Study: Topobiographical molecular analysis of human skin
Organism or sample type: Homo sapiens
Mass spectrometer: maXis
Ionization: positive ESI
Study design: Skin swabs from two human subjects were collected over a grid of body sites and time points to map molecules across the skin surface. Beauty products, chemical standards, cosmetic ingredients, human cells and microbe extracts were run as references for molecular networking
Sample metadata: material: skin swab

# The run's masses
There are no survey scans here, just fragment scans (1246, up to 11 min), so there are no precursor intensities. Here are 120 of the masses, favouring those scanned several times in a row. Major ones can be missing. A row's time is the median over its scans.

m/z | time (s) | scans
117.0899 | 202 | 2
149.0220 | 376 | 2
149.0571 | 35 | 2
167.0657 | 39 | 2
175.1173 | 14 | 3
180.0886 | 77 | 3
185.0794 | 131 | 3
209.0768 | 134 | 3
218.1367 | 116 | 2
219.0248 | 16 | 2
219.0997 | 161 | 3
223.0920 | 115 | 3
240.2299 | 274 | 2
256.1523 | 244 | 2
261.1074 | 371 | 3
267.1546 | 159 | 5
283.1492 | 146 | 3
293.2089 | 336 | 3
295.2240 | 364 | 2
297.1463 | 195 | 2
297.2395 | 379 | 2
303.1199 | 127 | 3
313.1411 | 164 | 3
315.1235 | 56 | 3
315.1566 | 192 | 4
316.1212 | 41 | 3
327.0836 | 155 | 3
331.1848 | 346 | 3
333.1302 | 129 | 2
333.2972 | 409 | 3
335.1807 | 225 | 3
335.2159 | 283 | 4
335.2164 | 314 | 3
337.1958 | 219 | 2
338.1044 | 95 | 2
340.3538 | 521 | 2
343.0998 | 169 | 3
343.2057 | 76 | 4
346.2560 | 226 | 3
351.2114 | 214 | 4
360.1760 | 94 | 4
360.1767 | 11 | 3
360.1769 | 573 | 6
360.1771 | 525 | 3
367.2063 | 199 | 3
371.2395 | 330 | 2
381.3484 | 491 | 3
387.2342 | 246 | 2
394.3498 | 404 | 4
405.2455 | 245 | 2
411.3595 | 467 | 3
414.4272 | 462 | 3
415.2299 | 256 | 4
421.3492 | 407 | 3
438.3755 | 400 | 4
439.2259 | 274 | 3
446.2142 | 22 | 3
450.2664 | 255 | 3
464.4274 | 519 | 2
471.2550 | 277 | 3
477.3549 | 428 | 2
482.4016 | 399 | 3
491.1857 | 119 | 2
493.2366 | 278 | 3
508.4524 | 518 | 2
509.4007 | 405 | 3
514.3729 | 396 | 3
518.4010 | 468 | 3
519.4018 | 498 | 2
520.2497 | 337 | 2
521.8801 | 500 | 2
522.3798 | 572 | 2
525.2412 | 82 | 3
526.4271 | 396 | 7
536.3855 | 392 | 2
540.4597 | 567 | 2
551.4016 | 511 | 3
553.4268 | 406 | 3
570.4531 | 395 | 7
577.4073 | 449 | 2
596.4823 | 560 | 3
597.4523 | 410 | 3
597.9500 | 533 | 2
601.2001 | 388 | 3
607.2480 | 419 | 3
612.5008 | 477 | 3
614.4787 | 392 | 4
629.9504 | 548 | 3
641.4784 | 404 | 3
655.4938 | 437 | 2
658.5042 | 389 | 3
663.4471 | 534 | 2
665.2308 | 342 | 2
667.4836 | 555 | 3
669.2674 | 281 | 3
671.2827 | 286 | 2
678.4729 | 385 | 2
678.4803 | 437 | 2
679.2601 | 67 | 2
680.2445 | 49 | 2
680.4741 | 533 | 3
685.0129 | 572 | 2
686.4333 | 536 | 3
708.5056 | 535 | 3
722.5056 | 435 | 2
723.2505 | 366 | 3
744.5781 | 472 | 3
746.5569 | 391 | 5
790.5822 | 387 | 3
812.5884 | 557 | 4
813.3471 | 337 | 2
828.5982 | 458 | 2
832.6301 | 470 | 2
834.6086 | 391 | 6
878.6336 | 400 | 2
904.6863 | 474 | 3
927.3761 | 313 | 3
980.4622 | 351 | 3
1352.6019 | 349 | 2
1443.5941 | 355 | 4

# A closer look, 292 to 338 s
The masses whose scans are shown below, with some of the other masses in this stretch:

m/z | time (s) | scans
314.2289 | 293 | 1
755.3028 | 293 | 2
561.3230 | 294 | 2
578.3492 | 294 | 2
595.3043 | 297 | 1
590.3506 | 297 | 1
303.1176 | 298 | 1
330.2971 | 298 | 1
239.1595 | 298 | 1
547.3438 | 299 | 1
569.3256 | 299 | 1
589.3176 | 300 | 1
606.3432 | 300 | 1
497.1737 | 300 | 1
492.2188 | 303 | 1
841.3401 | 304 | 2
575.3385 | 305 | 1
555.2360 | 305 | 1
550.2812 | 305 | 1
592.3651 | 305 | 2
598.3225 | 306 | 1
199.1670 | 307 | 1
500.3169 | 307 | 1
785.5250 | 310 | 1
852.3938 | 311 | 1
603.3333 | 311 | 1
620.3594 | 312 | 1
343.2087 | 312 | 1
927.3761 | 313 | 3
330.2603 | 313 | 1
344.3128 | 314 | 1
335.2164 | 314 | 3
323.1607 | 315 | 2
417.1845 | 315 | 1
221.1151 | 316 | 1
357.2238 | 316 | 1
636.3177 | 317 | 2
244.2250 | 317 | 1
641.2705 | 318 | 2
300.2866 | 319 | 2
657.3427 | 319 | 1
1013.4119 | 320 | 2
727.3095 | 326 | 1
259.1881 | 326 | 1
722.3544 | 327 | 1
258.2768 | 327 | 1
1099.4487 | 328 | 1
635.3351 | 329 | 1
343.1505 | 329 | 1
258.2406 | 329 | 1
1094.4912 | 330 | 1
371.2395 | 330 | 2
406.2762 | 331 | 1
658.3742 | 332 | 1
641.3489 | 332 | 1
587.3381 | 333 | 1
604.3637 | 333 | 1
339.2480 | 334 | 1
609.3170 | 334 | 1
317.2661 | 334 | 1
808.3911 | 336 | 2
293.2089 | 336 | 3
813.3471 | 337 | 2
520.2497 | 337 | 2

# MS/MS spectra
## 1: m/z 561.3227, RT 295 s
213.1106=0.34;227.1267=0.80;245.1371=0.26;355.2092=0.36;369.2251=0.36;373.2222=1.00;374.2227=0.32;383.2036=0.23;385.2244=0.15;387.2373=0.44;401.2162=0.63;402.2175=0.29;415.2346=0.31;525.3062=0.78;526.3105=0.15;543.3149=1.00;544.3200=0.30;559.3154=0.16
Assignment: Tentative composition C28H49O11+.
Peak assignments:
543.3149 C28H47O10+ (H2O lost)
525.3062 C28H45O9+ (2 H2O lost)
415.2346 C21H35O8+ (C7H14O3 lost)
401.2162 C20H33O8+ (C8H16O3 lost)
387.2373 C20H35O7+ (C8H14O4 lost)
385.2244 C20H33O7+ (C8H16O4 lost)
383.2036 C20H31O7+ (C8H18O4 lost)
373.2222 C19H33O7+ (C9H16O4 lost)
369.2251 C20H33O6+ (C8H16O5 lost)
355.2092 C19H31O6+
245.1371 C12H21O5+
227.1267 C12H19O4+
213.1106 C11H17O4+

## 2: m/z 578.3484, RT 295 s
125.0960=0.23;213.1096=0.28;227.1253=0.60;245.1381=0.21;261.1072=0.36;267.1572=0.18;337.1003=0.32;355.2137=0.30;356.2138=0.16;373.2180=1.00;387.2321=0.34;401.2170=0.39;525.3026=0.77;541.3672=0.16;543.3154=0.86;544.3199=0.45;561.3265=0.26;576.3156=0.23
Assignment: Tentative composition C28H52NO11+. A better scan would help confirm this.
Peak assignments:
561.3265 C28H49O11+ (NH3 lost)
543.3154 C28H47O10+ (H2O + NH3 lost)
525.3026 C28H45O9+ (2 H2O + NH3 lost)
401.2170 C20H33O8+ (C8H19NO3 lost)
387.2321 C20H35O7+ (C8H17NO4 lost)
373.2180 C19H33O7+
355.2137 C19H31O6+
267.1572 C15H23O4+
245.1381 C12H21O5+
227.1253 C12H19O4+
213.1096 C11H17O4+
125.0960 C8H13O+

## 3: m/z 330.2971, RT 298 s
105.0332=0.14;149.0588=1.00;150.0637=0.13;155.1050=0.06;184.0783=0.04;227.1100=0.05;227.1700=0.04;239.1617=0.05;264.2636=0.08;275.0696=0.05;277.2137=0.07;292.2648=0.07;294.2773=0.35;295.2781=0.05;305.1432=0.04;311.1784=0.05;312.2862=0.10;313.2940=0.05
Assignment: Tentative composition C19H40NO3+. A better scan would help confirm this.

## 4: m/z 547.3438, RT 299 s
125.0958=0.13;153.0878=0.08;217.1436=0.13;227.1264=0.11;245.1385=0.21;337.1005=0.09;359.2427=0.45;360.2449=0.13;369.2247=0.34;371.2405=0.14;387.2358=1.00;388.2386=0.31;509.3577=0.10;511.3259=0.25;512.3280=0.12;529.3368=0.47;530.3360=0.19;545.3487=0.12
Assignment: Tentative composition C28H51O10+.
Peak assignments:
529.3368 C28H49O9+ (H2O lost)
511.3259 C28H47O8+ (2 H2O lost)
387.2358 C20H35O7+ (C8H16O3 lost)
371.2405 C20H35O6+ (C8H16O4 lost)
369.2247 C20H33O6+ (C8H18O4 lost)
359.2427 C19H35O6+ (C9H16O4 lost)
245.1385 C12H21O5+
227.1264 C12H19O4+
217.1436 C11H21O4+
125.0958 C8H13O+

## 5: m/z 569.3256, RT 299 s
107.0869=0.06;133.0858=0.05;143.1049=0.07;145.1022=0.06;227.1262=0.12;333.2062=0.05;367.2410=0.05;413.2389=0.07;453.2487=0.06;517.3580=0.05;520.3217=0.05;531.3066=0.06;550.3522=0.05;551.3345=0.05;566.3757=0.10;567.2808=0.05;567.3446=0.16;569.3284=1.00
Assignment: Tentative composition C28H50NaO10+. Another ion of the same compound would help confirm this.

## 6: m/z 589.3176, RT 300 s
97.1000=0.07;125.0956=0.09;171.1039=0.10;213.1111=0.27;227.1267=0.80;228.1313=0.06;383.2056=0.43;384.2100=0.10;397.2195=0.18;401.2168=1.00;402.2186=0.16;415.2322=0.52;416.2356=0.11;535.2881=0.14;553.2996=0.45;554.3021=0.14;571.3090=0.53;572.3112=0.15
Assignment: Tentative composition C29H49O12+.
Peak assignments:
571.3090 C29H47O11+ (H2O lost)
553.2996 C29H45O10+ (2 H2O lost)
535.2881 C29H43O9+ (3 H2O lost)
415.2322 C21H35O8+ (C8H14O4 lost)
401.2168 C20H33O8+ (C9H16O4 lost)
397.2195 C21H33O7+ (C8H16O5 lost)
383.2056 C20H31O7+
227.1267 C12H19O4+
213.1111 C11H17O4+
125.0956 C8H13O+
97.1000 C7H13+

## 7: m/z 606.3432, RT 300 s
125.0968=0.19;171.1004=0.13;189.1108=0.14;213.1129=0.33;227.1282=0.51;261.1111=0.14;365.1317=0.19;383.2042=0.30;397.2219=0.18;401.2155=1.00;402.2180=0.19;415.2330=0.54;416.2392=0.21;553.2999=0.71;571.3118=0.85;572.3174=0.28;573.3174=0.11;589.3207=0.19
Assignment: Tentative composition C29H52NO12+.
Peak assignments:
589.3207 C29H49O12+ (NH3 lost)
571.3118 C29H47O11+ (H2O + NH3 lost)
553.2999 C29H45O10+ (2 H2O + NH3 lost)
415.2330 C21H35O8+ (C8H17NO4 lost)
401.2155 C20H33O8+
397.2219 C21H33O7+
383.2042 C20H31O7+
261.1111 C15H17O4+
227.1282 C12H19O4+
213.1129 C11H17O4+
189.1108 C9H17O4+
171.1004 C9H15O3+
125.0968 C8H13O+

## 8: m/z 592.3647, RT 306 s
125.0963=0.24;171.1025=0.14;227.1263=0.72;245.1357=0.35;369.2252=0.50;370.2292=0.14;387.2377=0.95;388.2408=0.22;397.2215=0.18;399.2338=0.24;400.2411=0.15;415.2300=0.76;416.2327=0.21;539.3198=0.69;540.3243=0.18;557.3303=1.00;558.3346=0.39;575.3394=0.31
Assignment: Tentative composition C29H54NO11+.
Peak assignments:
575.3394 C29H51O11+ (NH3 lost)
557.3303 C29H49O10+ (H2O + NH3 lost)
539.3198 C29H47O9+ (2 H2O + NH3 lost)
415.2300 C21H35O8+ (C8H19NO3 lost)
399.2338 C21H35O7+ (C8H19NO4 lost)
387.2377 C20H35O7+
369.2252 C20H33O6+
245.1357 C12H21O5+
227.1263 C12H19O4+
125.0963 C8H13O+

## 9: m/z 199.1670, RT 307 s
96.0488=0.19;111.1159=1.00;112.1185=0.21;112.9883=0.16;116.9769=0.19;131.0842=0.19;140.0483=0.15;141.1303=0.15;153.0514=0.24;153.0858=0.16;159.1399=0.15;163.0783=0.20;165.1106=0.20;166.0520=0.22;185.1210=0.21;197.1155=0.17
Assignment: Tentative composition C12H23O2+. A better scan would help confirm this.

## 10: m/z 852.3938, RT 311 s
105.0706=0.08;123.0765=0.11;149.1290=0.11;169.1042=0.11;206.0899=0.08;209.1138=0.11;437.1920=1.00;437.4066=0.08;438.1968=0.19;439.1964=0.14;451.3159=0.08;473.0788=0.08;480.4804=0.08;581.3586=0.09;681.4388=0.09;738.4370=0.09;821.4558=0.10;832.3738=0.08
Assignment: Tentative composition C48H60NaO12+. What was isolated is the M+1 isotope of that ion.

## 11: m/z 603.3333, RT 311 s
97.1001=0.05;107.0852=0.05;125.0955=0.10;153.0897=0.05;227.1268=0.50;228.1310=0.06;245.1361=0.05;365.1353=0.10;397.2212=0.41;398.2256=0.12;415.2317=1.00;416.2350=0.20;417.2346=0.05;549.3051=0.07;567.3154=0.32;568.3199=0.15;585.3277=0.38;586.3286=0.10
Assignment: Tentative composition C30H51O12+.
Peak assignments:
585.3277 C30H49O11+ (H2O lost)
567.3154 C30H47O10+ (2 H2O lost)
549.3051 C30H45O9+ (3 H2O lost)
415.2317 C21H35O8+ (C9H16O4 lost)
397.2212 C21H33O7+
245.1361 C12H21O5+
227.1268 C12H19O4+
153.0897 C9H13O2+
125.0955 C8H13O+
107.0852 C8H11+
97.1001 C7H13+

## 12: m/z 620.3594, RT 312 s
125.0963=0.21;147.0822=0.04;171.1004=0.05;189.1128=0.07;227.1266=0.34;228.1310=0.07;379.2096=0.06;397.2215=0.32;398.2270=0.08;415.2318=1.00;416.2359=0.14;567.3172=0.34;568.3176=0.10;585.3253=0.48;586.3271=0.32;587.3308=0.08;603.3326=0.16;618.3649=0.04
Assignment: Tentative composition C30H54NO12+.
Peak assignments:
603.3326 C30H51O12+ (NH3 lost)
585.3253 C30H49O11+ (H2O + NH3 lost)
567.3172 C30H47O10+ (2 H2O + NH3 lost)
415.2318 C21H35O8+
397.2215 C21H33O7+
227.1266 C12H19O4+
189.1128 C9H17O4+
171.1004 C9H15O3+
125.0963 C8H13O+

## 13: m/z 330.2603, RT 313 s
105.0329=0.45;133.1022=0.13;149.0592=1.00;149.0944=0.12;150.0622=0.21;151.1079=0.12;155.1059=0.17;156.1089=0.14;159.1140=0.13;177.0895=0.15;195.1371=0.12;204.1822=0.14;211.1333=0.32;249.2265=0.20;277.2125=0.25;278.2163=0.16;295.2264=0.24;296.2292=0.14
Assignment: Tentative composition C18H36NO4+. A better scan would help confirm this.
Peak assignments:
295.2264 C18H31O3+ (H2O + NH3 lost)
277.2125 C18H29O2+ (2 H2O + NH3 lost)
177.0895 C11H13O2+
159.1140 C12H15+
155.1059 C9H15O2+ (C9H21NO2 lost)
149.0944 C10H13O+
149.0592 C9H9O2+
133.1022 C10H13+
105.0329 C7H5O+

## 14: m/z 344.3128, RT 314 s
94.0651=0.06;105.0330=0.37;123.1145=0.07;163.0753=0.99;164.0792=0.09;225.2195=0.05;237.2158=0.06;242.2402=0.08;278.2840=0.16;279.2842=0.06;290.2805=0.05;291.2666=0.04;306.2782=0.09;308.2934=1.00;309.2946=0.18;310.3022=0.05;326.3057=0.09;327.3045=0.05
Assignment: C20H42NO3+; most likely C20H41NO3 as [M+H]+. No structure assigned.

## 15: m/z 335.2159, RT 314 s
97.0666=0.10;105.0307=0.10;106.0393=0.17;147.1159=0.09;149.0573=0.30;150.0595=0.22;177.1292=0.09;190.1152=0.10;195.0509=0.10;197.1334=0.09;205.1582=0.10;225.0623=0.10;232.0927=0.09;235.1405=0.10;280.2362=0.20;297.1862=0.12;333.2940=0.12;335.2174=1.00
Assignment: Tentative composition C18H32NaO4+. Another ion of the same compound would help confirm this.

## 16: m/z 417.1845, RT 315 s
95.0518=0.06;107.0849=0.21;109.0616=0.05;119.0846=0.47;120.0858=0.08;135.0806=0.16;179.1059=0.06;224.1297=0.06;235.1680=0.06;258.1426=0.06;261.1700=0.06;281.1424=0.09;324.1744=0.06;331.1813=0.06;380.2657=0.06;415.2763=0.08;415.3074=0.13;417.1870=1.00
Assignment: Tentative composition C21H30NaO7+. A better scan would help confirm this.
Peak assignments:
417.1870 C21H30NaO7+ (precursor)
261.1700 C13H25O5+ (C8H5NaO2 lost)
179.1059 C11H15O2+
135.0806 C9H11O+
119.0846 C9H11+
109.0616 C5H10NaO+
107.0849 C8H11+

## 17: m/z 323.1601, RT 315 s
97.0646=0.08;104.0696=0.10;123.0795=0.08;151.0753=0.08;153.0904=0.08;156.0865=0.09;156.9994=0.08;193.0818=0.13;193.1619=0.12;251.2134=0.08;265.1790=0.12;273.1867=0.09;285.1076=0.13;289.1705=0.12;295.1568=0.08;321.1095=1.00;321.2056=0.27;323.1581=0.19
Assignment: Tentative composition C21H23O3+. A better scan would help confirm this. Much of the strong signal is not assigned to this ion.

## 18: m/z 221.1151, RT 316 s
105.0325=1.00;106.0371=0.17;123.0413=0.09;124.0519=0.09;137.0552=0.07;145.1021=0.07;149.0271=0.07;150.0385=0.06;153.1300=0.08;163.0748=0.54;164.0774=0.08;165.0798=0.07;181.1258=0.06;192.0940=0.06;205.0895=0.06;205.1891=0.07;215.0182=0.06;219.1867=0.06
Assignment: C13H17O3+; most likely C13H16O3 as [M+H]+. No structure assigned. A better scan would help confirm this.
Peak assignments:
163.0748 C10H11O2+ (C3H6O lost)
145.1021 C11H13+ (C2H4O3 lost)
105.0325 C7H5O+ (C6H12O2 lost)

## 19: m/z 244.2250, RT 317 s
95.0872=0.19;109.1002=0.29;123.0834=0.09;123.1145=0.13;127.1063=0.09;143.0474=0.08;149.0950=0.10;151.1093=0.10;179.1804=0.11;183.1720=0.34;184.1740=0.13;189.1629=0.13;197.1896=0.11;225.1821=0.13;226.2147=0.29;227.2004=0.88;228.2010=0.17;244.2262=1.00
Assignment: [M+H]+ of C14H29NO2; a weak lead is N-lauroylethanolamine, CCCCCCCCCCCC(=O)NCCO or something close to it.
Peak assignments:
244.2262 C14H30NO2+ (precursor)
227.2004 C14H27O2+ (NH3 lost)
226.2147 C14H28NO+ (H2O lost)
197.1896 C13H25O+ (CH5NO lost)
183.1720 C12H23O+ (C2H7NO lost)
179.1804 C13H23+
123.1145 C9H15+
109.1002 C8H13+

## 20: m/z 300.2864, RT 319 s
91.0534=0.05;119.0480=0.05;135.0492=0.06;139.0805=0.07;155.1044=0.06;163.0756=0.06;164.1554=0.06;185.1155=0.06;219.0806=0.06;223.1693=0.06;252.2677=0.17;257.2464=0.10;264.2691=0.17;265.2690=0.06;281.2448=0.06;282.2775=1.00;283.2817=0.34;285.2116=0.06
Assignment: The ion is C18H38NO2+. A better scan would help confirm this.
Peak assignments:
282.2775 C18H36NO+ (H2O lost)
264.2691 C18H34N+ (2 H2O lost)
257.2464 C16H33O2+ (C2H5N lost)
252.2677 C17H34N+ (CH4O2 lost)
155.1044 C9H15O2+
91.0534 C7H7+

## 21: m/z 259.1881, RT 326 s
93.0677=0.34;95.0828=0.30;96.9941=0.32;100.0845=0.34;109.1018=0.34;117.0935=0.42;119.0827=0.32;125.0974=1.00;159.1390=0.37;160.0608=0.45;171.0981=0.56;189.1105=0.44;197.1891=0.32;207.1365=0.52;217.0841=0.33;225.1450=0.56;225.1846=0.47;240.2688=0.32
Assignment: Tentative composition C14H27O4+. A better scan would help confirm this.

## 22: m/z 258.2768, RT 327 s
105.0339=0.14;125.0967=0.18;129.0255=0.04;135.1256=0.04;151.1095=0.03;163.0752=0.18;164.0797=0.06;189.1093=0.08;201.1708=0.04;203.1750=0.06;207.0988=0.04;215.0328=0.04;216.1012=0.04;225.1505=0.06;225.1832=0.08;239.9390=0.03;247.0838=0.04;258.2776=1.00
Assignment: Tentative composition C16H36NO+. A better scan would help confirm this.

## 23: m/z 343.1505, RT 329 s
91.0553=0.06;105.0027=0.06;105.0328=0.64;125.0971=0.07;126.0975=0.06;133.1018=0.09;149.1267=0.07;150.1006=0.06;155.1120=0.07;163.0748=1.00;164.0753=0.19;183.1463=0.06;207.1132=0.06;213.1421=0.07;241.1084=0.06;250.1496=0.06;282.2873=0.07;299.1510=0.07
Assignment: [M+H]+ of C20H22O5; a weak lead is Di(propylene glycol) dibenzoate, CC(COCC(C)OC(=O)c1ccccc1)OC(=O)c1ccccc1 or something close to it. A better scan would help confirm this.
Possible structures for C20H22O5 [M+H]+ (probability):
Di(propylene glycol) dibenzoate, CC(COCC(C)OC(=O)c1ccccc1)OC(=O)c1ccccc1: 42%
2-(2-benzoyloxypropoxy)propyl benzoate, CC(COC(=O)c1ccccc1)OCC(C)OC(=O)c1ccccc1: 7%
3-(3-benzoyloxypropoxy)propyl benzoate, O=C(OCCCOCCCOC(=O)c1ccccc1)c1ccccc1: 4%
something else: 47%
Peak assignments:
241.1084 C12H17O5+ (C8H6 lost)
207.1132 C16H15+ (C4H8O5 lost)
163.0748 C10H11O2+ (C10H12O3 lost)
133.1018 C10H13+
125.0971 C8H13O+
105.0328 C7H5O+
91.0553 C7H7+

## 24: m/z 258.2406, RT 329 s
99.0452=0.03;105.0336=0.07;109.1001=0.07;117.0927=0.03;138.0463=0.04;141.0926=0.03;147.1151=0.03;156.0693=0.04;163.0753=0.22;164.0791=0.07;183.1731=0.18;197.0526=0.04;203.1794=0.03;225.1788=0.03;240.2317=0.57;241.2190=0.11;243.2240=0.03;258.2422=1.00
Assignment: Tentative composition C15H32NO2+.
Peak assignments:
258.2422 C15H32NO2+ (precursor)
240.2317 C15H30NO+ (H2O lost)
183.1731 C12H23O+ (C3H9NO lost)
109.1001 C8H13+
99.0452 C5H7O2+

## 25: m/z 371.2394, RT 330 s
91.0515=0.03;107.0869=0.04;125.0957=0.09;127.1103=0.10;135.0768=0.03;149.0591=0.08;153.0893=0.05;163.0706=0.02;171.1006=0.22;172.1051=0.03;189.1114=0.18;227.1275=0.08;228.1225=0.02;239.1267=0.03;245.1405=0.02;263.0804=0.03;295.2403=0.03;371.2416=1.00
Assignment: Tentative composition C20H35O6+. A better scan would help confirm this.
Peak assignments:
371.2416 C20H35O6+ (precursor)
239.1267 C13H19O4+ (C7H16O2 lost)
227.1275 C12H19O4+ (C8H16O2 lost)
189.1114 C9H17O4+ (C11H18O2 lost)
171.1006 C9H15O3+
153.0893 C9H13O2+
149.0591 C9H9O2+
127.1103 C8H15O+
125.0957 C8H13O+

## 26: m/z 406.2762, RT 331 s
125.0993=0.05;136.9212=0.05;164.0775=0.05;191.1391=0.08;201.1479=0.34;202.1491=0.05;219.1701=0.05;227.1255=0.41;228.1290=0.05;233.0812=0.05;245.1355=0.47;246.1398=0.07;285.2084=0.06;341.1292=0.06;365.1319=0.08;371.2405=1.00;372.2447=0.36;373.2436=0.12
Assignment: Tentative composition C20H40NO7+.
Peak assignments:
371.2405 C20H35O6+ (H2O + NH3 lost)
245.1355 C12H21O5+ (C8H19NO2 lost)
201.1479 C11H21O3+

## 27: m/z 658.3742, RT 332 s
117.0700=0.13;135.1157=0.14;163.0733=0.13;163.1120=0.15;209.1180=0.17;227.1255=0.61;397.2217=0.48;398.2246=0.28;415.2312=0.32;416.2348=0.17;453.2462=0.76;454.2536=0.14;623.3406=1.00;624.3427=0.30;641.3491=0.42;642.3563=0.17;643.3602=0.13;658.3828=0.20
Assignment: C33H56NO12+; most likely C33H52O12 as [M+NH4]+. No structure assigned. A better scan would help confirm this.
Peak assignments:
641.3491 C33H53O12+ (NH3 lost)
623.3406 C33H51O11+ (H2O + NH3 lost)
453.2462 C24H37O8+
415.2312 C21H35O8+
397.2217 C21H33O7+
227.1255 C12H19O4+
163.1120 C11H15O+
163.0733 C10H11O2+
135.1157 C10H15+
117.0700 C9H9+

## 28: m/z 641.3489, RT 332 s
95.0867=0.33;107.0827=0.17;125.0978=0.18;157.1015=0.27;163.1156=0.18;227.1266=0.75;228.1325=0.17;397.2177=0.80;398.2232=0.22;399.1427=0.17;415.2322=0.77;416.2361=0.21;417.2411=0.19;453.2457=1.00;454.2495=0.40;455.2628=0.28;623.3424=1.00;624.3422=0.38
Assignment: Comes out with scan 27, and the two masses fit one molecule, C33H52O12, as [M+NH4]+ there and [M+H]+ here. So this ion is probably C33H53O12+.
Peak assignments:
623.3424 C33H51O11+ (H2O lost)
455.2628 C24H39O8+ (C9H14O4 lost)
453.2457 C24H37O8+ (C9H16O4 lost)
417.2411 C21H37O8+
415.2322 C21H35O8+
399.1427 C15H27O12+
397.2177 C21H33O7+
227.1266 C12H19O4+
157.1015 C12H13+
95.0867 C7H11+

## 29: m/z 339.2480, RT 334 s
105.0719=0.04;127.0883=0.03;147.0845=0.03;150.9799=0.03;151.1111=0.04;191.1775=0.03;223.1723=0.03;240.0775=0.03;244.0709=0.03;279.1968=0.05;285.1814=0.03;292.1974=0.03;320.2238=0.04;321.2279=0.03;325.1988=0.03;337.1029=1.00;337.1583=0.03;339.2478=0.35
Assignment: Tentative composition C18H36NaO4+. A better scan would help confirm this. Much of the strong signal is not assigned to this ion.

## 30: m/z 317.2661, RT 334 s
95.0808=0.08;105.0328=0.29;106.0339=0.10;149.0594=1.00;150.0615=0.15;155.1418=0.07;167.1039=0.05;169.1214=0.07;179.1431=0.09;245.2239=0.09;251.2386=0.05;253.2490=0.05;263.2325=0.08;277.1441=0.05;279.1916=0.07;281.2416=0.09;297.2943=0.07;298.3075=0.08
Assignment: Tentative composition C18H37O4+. A better scan would help confirm this.

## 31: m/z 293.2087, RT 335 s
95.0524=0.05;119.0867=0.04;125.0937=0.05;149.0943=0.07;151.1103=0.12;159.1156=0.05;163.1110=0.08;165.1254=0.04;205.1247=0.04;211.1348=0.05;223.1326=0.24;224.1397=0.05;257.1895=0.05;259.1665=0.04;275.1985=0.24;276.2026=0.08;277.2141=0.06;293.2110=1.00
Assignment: Tentative composition C18H29O3+.
Peak assignments:
293.2110 C18H29O3+ (precursor)
275.1985 C18H27O2+ (H2O lost)
259.1665 C17H23O2+
257.1895 C18H25O+ (2 H2O lost)
223.1326 C13H19O3+ (C5H10 lost)
165.1254 C11H17O+ (C7H12O2 lost)
163.1110 C11H15O+ (C7H14O2 lost)
159.1156 C12H15+ (C6H14O3 lost)
151.1103 C10H15O+ (C8H14O2 lost)
149.0943 C10H13O+ (C8H16O2 lost)
125.0937 C8H13O+ (C10H16O2 lost)
119.0867 C9H11+ (C9H18O3 lost)

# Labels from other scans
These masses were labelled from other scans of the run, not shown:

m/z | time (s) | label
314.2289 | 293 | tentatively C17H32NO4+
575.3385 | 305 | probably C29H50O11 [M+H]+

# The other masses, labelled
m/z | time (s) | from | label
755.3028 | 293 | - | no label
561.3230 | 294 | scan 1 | tentatively C28H49O11+
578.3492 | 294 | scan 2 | tentatively C28H52NO11+
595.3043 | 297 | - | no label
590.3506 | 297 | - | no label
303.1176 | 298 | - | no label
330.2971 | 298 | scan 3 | tentatively C19H40NO3+
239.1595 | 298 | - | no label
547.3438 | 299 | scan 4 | tentatively C28H51O10+
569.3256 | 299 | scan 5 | tentatively C28H50NaO10+
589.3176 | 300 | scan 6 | tentatively C29H49O12+
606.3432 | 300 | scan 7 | tentatively C29H52NO12+
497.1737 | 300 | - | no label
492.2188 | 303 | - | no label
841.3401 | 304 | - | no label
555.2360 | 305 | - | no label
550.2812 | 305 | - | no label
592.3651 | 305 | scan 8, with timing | probably [M+NH4]+ of the molecule that gives 575.3385 (C29H50O11)
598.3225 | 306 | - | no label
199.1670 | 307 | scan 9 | tentatively C12H23O2+
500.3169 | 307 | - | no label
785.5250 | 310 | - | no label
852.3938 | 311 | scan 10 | perhaps an isotope peak of C48H60NaO12+
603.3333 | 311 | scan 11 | tentatively C30H51O12+
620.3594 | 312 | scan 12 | tentatively C30H54NO12+
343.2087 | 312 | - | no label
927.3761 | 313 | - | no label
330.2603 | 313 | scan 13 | tentatively C18H36NO4+
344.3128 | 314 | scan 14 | probably C20H41NO3 [M+H]+
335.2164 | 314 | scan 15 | tentatively C18H32NaO4+
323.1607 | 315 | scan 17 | tentatively C21H23O3+ (the spectrum may be mixed)
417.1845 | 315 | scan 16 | tentatively C21H30NaO7+
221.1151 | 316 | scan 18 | probably C13H16O3 [M+H]+
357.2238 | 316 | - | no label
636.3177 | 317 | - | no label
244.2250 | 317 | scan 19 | tentatively N-lauroylethanolamine or an isomer, C14H29NO2 [M+H]+
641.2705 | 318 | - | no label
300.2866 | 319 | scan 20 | probably C18H38NO2+
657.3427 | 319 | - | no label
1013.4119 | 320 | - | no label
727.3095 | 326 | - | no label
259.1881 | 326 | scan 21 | tentatively C14H27O4+
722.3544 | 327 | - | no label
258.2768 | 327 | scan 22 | tentatively C16H36NO+
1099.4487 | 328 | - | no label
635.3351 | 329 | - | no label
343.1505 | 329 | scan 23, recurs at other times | tentatively Di(propylene glycol) dibenzoate or an isomer, C20H22O5 [M+H]+, usually a lab contaminant (perhaps background, or a peak's tail)
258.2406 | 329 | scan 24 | tentatively C15H32NO2+
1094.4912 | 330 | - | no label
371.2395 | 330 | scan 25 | tentatively C20H35O6+
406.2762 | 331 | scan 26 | tentatively C20H40NO7+
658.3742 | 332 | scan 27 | probably C33H52O12 [M+NH4]+
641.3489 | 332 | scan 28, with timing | probably [M+H]+ of the molecule that gives 658.3742 (C33H52O12)
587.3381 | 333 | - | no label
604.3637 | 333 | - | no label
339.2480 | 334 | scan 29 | tentatively C18H36NaO4+ (the spectrum may be mixed)
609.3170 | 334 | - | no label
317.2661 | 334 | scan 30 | tentatively C18H37O4+
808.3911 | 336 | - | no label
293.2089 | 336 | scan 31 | tentatively C18H29O3+
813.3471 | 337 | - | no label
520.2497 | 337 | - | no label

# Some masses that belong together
- At 305 s, 2 masses probably come from one molecule, C29H50O11: 575.3385 [M+H]+ and 592.3651 [M+NH4]+.
- At 332 s, 2 masses probably come from one molecule, C33H52O12: 658.3742 [M+NH4]+ and 641.3489 [M+H]+.